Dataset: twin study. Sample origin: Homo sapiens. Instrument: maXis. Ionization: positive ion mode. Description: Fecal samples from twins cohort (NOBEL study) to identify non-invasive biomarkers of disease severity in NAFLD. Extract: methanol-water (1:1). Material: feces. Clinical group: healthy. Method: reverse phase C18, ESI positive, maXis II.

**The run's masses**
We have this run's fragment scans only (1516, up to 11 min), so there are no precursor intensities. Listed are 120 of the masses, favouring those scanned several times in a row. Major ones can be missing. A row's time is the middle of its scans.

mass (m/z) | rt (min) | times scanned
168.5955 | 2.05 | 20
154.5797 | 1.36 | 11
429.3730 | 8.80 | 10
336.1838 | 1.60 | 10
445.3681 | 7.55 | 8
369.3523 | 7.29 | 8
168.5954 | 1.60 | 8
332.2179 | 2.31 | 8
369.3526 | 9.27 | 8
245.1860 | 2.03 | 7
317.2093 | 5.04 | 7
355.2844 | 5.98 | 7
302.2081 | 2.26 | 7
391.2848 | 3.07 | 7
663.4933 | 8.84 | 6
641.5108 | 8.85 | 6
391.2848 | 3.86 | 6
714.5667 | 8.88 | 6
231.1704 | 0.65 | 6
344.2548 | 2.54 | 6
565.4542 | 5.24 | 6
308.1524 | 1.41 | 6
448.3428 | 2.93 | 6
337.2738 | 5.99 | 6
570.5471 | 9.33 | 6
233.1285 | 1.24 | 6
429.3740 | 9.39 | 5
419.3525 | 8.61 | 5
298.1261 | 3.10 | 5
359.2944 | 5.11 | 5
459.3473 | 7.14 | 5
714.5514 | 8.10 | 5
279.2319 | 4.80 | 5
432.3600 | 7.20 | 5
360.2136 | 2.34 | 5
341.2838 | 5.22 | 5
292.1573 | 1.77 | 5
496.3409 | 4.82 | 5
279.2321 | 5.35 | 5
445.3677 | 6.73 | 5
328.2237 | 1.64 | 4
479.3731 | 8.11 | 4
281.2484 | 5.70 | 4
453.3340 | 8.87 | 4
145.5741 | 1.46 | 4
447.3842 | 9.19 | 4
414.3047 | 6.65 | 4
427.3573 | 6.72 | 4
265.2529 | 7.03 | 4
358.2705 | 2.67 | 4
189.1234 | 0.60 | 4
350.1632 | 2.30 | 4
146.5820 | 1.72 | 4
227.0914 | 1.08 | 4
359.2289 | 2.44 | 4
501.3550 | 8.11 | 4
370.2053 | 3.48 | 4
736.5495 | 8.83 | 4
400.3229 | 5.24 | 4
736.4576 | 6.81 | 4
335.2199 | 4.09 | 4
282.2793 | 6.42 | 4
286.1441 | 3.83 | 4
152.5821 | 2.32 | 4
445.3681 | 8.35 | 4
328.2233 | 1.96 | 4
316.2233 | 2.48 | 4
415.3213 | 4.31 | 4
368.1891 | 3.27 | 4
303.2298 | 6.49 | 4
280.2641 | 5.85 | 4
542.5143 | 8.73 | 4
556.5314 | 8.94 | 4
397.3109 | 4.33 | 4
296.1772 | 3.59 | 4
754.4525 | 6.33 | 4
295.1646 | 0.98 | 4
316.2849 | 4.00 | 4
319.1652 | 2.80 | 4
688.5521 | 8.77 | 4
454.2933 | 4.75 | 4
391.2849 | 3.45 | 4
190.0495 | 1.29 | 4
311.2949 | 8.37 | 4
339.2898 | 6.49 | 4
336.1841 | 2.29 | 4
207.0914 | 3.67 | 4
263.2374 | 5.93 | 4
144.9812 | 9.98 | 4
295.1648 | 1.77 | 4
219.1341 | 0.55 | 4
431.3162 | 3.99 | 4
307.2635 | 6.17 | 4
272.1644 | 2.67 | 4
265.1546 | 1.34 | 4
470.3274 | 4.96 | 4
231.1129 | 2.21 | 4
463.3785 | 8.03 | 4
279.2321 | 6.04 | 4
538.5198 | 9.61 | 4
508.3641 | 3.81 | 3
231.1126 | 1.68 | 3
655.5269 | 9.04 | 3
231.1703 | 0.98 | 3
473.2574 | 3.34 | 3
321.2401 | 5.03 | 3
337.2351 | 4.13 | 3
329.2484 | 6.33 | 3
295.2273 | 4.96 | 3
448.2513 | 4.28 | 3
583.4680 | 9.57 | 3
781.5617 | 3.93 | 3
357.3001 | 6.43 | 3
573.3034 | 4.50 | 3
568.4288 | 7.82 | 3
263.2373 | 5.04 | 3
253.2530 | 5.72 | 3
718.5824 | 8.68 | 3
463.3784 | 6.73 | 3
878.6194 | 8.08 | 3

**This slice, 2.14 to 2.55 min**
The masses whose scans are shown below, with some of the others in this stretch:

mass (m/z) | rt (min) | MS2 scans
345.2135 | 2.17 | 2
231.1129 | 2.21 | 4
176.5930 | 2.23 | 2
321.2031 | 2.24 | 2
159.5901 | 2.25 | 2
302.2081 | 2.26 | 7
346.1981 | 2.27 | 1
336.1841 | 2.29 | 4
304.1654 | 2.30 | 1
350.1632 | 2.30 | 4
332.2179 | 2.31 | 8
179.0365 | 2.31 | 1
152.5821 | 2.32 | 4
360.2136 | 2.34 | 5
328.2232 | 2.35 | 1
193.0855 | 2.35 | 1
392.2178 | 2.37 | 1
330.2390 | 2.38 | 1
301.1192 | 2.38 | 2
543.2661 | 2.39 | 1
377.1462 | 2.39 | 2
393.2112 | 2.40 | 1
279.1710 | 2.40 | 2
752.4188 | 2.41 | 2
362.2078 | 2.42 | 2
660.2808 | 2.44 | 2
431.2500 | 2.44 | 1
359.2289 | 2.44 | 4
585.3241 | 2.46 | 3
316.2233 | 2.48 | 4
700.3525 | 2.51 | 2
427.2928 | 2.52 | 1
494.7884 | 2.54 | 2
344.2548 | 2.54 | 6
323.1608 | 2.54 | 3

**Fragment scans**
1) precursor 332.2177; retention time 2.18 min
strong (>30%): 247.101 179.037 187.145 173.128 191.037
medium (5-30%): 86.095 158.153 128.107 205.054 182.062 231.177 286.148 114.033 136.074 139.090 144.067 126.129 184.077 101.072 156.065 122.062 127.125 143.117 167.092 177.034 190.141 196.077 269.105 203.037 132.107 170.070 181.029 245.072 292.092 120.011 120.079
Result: Ion formula C15H30N3O5+; adduct and structure open. A better scan would help confirm this.

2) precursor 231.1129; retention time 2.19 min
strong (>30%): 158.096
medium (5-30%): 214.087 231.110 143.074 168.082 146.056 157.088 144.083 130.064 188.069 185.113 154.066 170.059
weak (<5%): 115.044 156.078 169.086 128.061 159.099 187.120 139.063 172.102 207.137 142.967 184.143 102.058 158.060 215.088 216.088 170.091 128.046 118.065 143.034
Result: Likely Tetrahydroharman-3-carboxylic acid, CC1NC(C(=O)O)Cc2c1[nH]c1ccccc21 (C13H14N2O2, [M+H]+). A better scan would help confirm this. Confidence 0.80.
Structure candidates for C13H14N2O2 [M+H]+, most likely first: Tetrahydroharman-3-carboxylic acid, CC1NC(C(=O)O)Cc2c1[nH]c1ccccc21 (80%) | other (20%)
Fragment ions: 231.110 = precursor | 170.059 = C11H8NO+ loss of C2H7NO | 158.096 = C11H12N+ loss of C2H3NO2 | 130.064 = C9H8N+ indolylmethyl (quinolinium)

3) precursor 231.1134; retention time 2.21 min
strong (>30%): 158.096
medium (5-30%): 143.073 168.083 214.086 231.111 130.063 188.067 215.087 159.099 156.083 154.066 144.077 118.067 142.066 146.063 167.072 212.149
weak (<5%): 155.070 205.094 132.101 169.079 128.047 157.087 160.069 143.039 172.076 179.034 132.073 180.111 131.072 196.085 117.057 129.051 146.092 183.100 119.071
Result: Likely Tetrahydroharman-3-carboxylic acid, CC1NC(C(=O)O)Cc2c1[nH]c1ccccc21 (C13H14N2O2, [M+H]+). Confidence 0.83.
Structure candidates for C13H14N2O2 [M+H]+, most likely first: Tetrahydroharman-3-carboxylic acid, CC1NC(C(=O)O)Cc2c1[nH]c1ccccc21 (83%) | other (17%)
Fragment ions: 231.111 = precursor | 214.086 = C13H12NO2+ loss of NH3 | 158.096 = C11H12N+ loss of C2H3NO2 | 143.073 = C10H9N+•

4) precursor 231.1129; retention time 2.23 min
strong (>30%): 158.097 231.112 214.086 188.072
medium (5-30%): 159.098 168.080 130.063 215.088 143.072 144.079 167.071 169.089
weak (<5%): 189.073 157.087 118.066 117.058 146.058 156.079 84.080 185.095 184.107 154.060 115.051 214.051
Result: Likely Tetrahydroharman-3-carboxylic acid, CC1NC(C(=O)O)Cc2c1[nH]c1ccccc21 (C13H14N2O2, [M+H]+). Confidence 0.80. Class: Harmala alkaloids. A better scan would help confirm this.
Structure candidates for C13H14N2O2 [M+H]+, most likely first: Tetrahydroharman-3-carboxylic acid, CC1NC(C(=O)O)Cc2c1[nH]c1ccccc21 (80%) | other (20%)
Fragment ions: 231.112 = precursor | 214.086 = C13H12NO2+ loss of NH3 | 168.080 = C12H10N+ loss of CH5NO2 | 158.097 = C11H12N+ loss of C2H3NO2

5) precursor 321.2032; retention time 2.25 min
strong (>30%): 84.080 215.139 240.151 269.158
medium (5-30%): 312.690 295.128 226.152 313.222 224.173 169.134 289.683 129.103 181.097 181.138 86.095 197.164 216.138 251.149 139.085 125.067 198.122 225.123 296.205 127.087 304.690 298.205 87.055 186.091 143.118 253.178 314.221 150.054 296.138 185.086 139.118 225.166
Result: Fragments with one fitting formula: 143.118 C7H15N2O+, 87.055 C3H7N2O+, 84.080 C5H10N+. Often a marker: 84.080 (lysine or pipecolate immonium); isomers are possible. No confident formula. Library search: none.

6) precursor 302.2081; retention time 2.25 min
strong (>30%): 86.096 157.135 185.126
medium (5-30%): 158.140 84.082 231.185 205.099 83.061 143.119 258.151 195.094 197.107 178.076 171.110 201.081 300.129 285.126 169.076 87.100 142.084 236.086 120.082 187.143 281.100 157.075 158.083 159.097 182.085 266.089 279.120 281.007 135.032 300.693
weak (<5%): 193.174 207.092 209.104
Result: Ion formula C14H28N3O4+; adduct and structure open. A better scan would help confirm this.

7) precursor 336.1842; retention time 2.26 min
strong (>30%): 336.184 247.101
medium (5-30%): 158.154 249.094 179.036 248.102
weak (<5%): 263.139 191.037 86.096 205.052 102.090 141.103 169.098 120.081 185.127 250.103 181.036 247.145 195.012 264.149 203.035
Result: Ion formula C18H27ClN3O+; adduct and structure open. A better scan would help confirm this.

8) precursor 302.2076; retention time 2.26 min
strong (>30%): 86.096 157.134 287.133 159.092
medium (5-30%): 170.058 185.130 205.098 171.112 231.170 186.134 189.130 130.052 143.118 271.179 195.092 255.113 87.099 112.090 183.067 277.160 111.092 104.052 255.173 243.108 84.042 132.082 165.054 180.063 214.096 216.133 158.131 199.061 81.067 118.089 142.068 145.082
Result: Ion C14H28N3O4+, likely [M+H]+ of C14H27N3O4; structure open. A better scan would help confirm this. Confidence 0.80.
Structure candidates for C14H27N3O4 [M+H]+, most likely first: Ala-Ile-Val, CCC(C)C(NC(=O)C(C)N)C(=O)NC(C(=O)O)C(C)C (28%) | Ile-Ala-Val, CCC(C)C(N)C(=O)NC(C)C(=O)NC(C(=O)O)C(C)C (14%) | Leu-Ala-Val, CC(C)CC(N)C(=O)NC(C)C(=O)NC(C(=O)O)C(C)C (9%) | Ala-Leu-Val, CC(C)CC(NC(=O)C(C)N)C(=O)NC(C(=O)O)C(C)C (7%) | other (42%)
Fragment ions: 231.170 = C11H23N2O3+ loss of C3H5NO | 216.133 = C9H18N3O3+ loss of C5H10O | 171.112 = C8H15N2O2+ | 165.054 = C9H9O3+ | 159.092 = C10H11N2+ | 157.134 = C8H17N2O+ | 143.118 = C7H15N2O+ | 130.052 = C8H6N2+• | 111.092 = C6H11N2+ | 86.096 = C5H12N+

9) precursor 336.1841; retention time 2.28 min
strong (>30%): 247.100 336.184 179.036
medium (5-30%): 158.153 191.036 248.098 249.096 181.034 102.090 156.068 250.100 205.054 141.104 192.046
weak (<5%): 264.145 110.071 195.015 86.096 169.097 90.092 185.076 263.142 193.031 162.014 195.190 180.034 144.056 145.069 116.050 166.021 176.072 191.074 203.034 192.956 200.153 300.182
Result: Ion formula C18H27ClN3O+; adduct and structure open. A better scan would help confirm this.

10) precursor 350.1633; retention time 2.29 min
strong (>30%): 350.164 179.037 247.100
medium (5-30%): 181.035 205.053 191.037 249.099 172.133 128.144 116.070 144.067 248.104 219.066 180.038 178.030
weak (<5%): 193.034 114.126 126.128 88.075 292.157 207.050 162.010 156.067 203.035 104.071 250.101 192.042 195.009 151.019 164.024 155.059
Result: Fragments with one fitting formula: 128.144 C8H18N+, 116.070 C5H10NO2+, 88.075 C4H10NO+. No confident formula. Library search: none.

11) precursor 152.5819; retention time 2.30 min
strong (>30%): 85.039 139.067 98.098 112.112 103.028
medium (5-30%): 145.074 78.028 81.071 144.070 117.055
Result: No confident formula. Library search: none.

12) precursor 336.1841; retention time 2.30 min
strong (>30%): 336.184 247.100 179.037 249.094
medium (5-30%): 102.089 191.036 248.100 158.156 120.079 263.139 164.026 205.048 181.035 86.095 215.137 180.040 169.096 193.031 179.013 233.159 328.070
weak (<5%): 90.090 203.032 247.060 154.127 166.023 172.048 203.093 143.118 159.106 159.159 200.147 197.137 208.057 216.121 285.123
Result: Tentatively Hydroxychloroquine, CCN(CCO)CCCC(C)Nc1ccnc2cc(Cl)ccc12 (C18H26ClN3O, [M+H]+). Confidence 0.58. Class: Quinolines and derivatives.
Structure candidates for C18H26ClN3O [M+H]+, most likely first: Hydroxychloroquine, CCN(CCO)CCCC(C)Nc1ccnc2cc(Cl)ccc12 (58%) | CCN(CCO)CCCC(C)Nc1ccnc2ccc(Cl)cc12 (5%) | other (37%)
Fragment ions: 336.184 = precursor | 247.100 = C14H16ClN2+ loss of C4H11NO | 203.093 = C9H16ClN2O+ | 191.036 = C10H8ClN2+ | 179.037 = C9H8ClN2+ | 164.026 = C9H7ClN+ | 143.118 = C7H15N2O+ | 90.090 = C4H12NO+ | 86.095 = C5H12N+

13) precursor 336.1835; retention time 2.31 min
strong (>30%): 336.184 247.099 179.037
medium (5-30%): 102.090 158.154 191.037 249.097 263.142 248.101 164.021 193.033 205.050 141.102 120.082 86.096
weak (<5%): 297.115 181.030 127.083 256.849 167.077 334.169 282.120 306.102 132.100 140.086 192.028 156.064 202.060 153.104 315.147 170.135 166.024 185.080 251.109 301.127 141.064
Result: Tentatively Hydroxychloroquine, CCN(CCO)CCCC(C)Nc1ccnc2cc(Cl)ccc12 (C18H26ClN3O, [M+H]+). Confidence 0.58.
Structure candidates for C18H26ClN3O [M+H]+, most likely first: Hydroxychloroquine, CCN(CCO)CCCC(C)Nc1ccnc2cc(Cl)ccc12 (58%) | CCN(CCO)CCCC(C)Nc1ccnc2ccc(Cl)cc12 (4%) | other (38%)
Fragment ions: 336.184 = precursor | 263.142 = C16H22ClN+• | 247.099 = C14H16ClN2+ loss of C4H11NO | 191.037 = C10H8ClN2+ | 179.037 = C9H8ClN2+ | 158.154 = C9H20NO+ | 141.102 = C7H13N2O+ | 102.090 = C5H12NO+ | 86.096 = C5H12N+

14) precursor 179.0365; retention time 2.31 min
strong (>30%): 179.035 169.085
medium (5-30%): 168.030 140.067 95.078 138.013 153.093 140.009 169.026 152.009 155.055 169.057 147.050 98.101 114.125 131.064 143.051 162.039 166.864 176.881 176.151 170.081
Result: Ion formula C9H8ClN2+; adduct and structure open. May be an in-source fragment. Some main peaks are unassigned, so the spectrum may be mixed.

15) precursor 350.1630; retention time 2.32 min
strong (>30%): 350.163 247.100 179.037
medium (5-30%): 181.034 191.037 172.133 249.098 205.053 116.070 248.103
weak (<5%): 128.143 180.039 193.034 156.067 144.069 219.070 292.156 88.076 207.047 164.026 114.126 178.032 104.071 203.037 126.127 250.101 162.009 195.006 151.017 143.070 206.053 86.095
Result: Fragments with one fitting formula: 172.133 C9H18NO2+, 128.143 C8H18N+, 116.070 C5H10NO2+. No confident formula. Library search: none.

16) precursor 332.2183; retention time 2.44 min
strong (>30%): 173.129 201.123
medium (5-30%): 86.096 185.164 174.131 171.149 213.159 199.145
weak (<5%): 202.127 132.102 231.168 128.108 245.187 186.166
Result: Ion formula C15H30N3O5+; adduct and structure open. A better scan would help confirm this. Confidence 0.90.
Structure candidates for C15H29N3O5 [M+H]+, most likely first: Thr-Val-Leu, CC(C)CC(NC(=O)C(NC(=O)C(N)C(C)O)C(C)C)C(=O)O (8%) | Ser-Ile-Ile, CCC(C)C(NC(=O)C(NC(=O)C(N)CO)C(C)CC)C(=O)O (4%) | other (88%)
Fragment ions: 213.159 = C11H21N2O2+ | 201.123 = C9H17N2O3+ | 185.164 = C10H21N2O+ | 173.129 = C8H17N2O2+ | 171.149 = C9H19N2O+ | 86.096 = C5H12N+

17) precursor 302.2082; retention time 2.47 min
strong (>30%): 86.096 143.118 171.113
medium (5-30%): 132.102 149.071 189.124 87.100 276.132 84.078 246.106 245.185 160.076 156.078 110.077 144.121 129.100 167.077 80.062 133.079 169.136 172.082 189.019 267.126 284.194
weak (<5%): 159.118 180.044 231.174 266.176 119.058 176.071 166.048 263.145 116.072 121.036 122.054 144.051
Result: Ion C14H28N3O4+, likely [M+H]+ of C14H27N3O4; structure open. A better scan would help confirm this. Confidence 0.75.
Structure candidates for C14H27N3O4 [M+H]+, most likely first: Gly-Leu-Leu, CC(C)CC(NC(=O)C(CC(C)C)NC(=O)CN)C(=O)O (7%) | Gly-Leu-Ile, CCC(C)C(NC(=O)C(CC(C)C)NC(=O)CN)C(=O)O (7%) | Gly-Ile-Leu, CCC(C)C(NC(=O)CN)C(=O)NC(CC(C)C)C(=O)O (6%) | Gly-Ile-Ile, CCC(C)C(NC(=O)C(NC(=O)CN)C(C)CC)C(=O)O (6%) | Ala-Val-Ile, CCC(C)C(NC(=O)C(NC(=O)C(C)N)C(C)C)C(=O)O (3%) | other (71%)
Fragment ions: 245.185 = C12H25N2O3+ loss of C2H3NO | 171.113 = C8H15N2O2+ | 149.071 = C8H9N2O+ | 143.118 = C7H15N2O+ | 132.102 = C6H14NO2+ | 86.096 = C5H12N+

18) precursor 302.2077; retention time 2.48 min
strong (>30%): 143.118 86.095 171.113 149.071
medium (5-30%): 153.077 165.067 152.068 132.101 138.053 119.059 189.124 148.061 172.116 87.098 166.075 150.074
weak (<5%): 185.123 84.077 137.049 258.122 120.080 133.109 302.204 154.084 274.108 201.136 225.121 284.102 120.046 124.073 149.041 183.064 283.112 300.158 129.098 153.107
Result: Ion C14H28N3O4+, likely [M+H]+ of C14H27N3O4; structure open. A better scan would help confirm this. Confidence 0.75.
Structure candidates for C14H27N3O4 [M+H]+, most likely first: Gly-Leu-Leu, CC(C)CC(NC(=O)C(CC(C)C)NC(=O)CN)C(=O)O (7%) | Gly-Leu-Ile, CCC(C)C(NC(=O)C(CC(C)C)NC(=O)CN)C(=O)O (7%) | Gly-Ile-Leu, CCC(C)C(NC(=O)CN)C(=O)NC(CC(C)C)C(=O)O (6%) | Gly-Ile-Ile, CCC(C)C(NC(=O)C(NC(=O)CN)C(C)CC)C(=O)O (6%) | Ala-Val-Ile, CCC(C)C(NC(=O)C(NC(=O)C(C)N)C(C)C)C(=O)O (3%) | other (71%)
Fragment ions: 302.204 = precursor | 153.077 = C8H11NO2+• | 149.071 = C8H9N2O+ | 143.118 = C7H15N2O+ | 132.101 = C6H14NO2+ | 86.095 = C5H12N+

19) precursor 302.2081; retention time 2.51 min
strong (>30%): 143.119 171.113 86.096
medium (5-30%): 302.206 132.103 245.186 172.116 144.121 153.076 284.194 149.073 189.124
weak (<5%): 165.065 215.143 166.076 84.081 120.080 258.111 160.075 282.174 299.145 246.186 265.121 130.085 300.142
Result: Ion C14H28N3O4+, likely [M+H]+ of C14H27N3O4; structure open. A better scan would help confirm this. Confidence 0.75.
Structure candidates for C14H27N3O4 [M+H]+, most likely first: Gly-Leu-Leu, CC(C)CC(NC(=O)C(CC(C)C)NC(=O)CN)C(=O)O (7%) | Gly-Leu-Ile, CCC(C)C(NC(=O)C(CC(C)C)NC(=O)CN)C(=O)O (7%) | Gly-Ile-Leu, CCC(C)C(NC(=O)CN)C(=O)NC(CC(C)C)C(=O)O (6%) | Gly-Ile-Ile, CCC(C)C(NC(=O)C(NC(=O)CN)C(C)CC)C(=O)O (6%) | Ala-Val-Ile, CCC(C)C(NC(=O)C(NC(=O)C(C)N)C(C)C)C(=O)O (3%) | other (71%)
Fragment ions: 302.206 = precursor | 171.113 = C8H15N2O2+ | 165.065 = C8H9N2O2+ | 86.096 = C5H12N+

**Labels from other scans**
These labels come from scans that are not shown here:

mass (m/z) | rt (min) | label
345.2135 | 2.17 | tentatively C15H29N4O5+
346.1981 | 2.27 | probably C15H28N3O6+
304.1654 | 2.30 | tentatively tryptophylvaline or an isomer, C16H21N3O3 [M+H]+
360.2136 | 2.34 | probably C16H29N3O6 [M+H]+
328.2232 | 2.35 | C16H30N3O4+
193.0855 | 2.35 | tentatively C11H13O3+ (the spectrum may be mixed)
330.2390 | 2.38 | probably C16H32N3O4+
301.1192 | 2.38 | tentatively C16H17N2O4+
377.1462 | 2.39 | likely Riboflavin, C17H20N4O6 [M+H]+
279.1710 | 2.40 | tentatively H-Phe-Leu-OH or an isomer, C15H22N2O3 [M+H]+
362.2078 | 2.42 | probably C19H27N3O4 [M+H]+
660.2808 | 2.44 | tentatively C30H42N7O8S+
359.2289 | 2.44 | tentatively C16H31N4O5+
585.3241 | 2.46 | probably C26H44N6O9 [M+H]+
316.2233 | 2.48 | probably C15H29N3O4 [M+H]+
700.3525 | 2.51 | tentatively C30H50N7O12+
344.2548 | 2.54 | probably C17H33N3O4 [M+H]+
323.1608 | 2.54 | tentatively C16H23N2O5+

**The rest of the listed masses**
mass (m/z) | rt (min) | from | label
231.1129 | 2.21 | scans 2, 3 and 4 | likely Tetrahydroharman-3-carboxylic acid, C13H14N2O2 [M+H]+
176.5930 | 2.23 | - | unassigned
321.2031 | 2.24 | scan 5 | unassigned
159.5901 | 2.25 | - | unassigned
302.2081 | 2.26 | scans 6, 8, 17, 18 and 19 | probably C14H27N3O4 [M+H]+
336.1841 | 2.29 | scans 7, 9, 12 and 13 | tentatively Hydroxychloroquine, C18H26ClN3O [M+H]+
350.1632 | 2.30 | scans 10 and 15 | unassigned
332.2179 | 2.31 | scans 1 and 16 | probably C15H30N3O5+
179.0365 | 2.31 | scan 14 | probably C9H8ClN2+ (the spectrum may be mixed)
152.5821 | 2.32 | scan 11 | unassigned
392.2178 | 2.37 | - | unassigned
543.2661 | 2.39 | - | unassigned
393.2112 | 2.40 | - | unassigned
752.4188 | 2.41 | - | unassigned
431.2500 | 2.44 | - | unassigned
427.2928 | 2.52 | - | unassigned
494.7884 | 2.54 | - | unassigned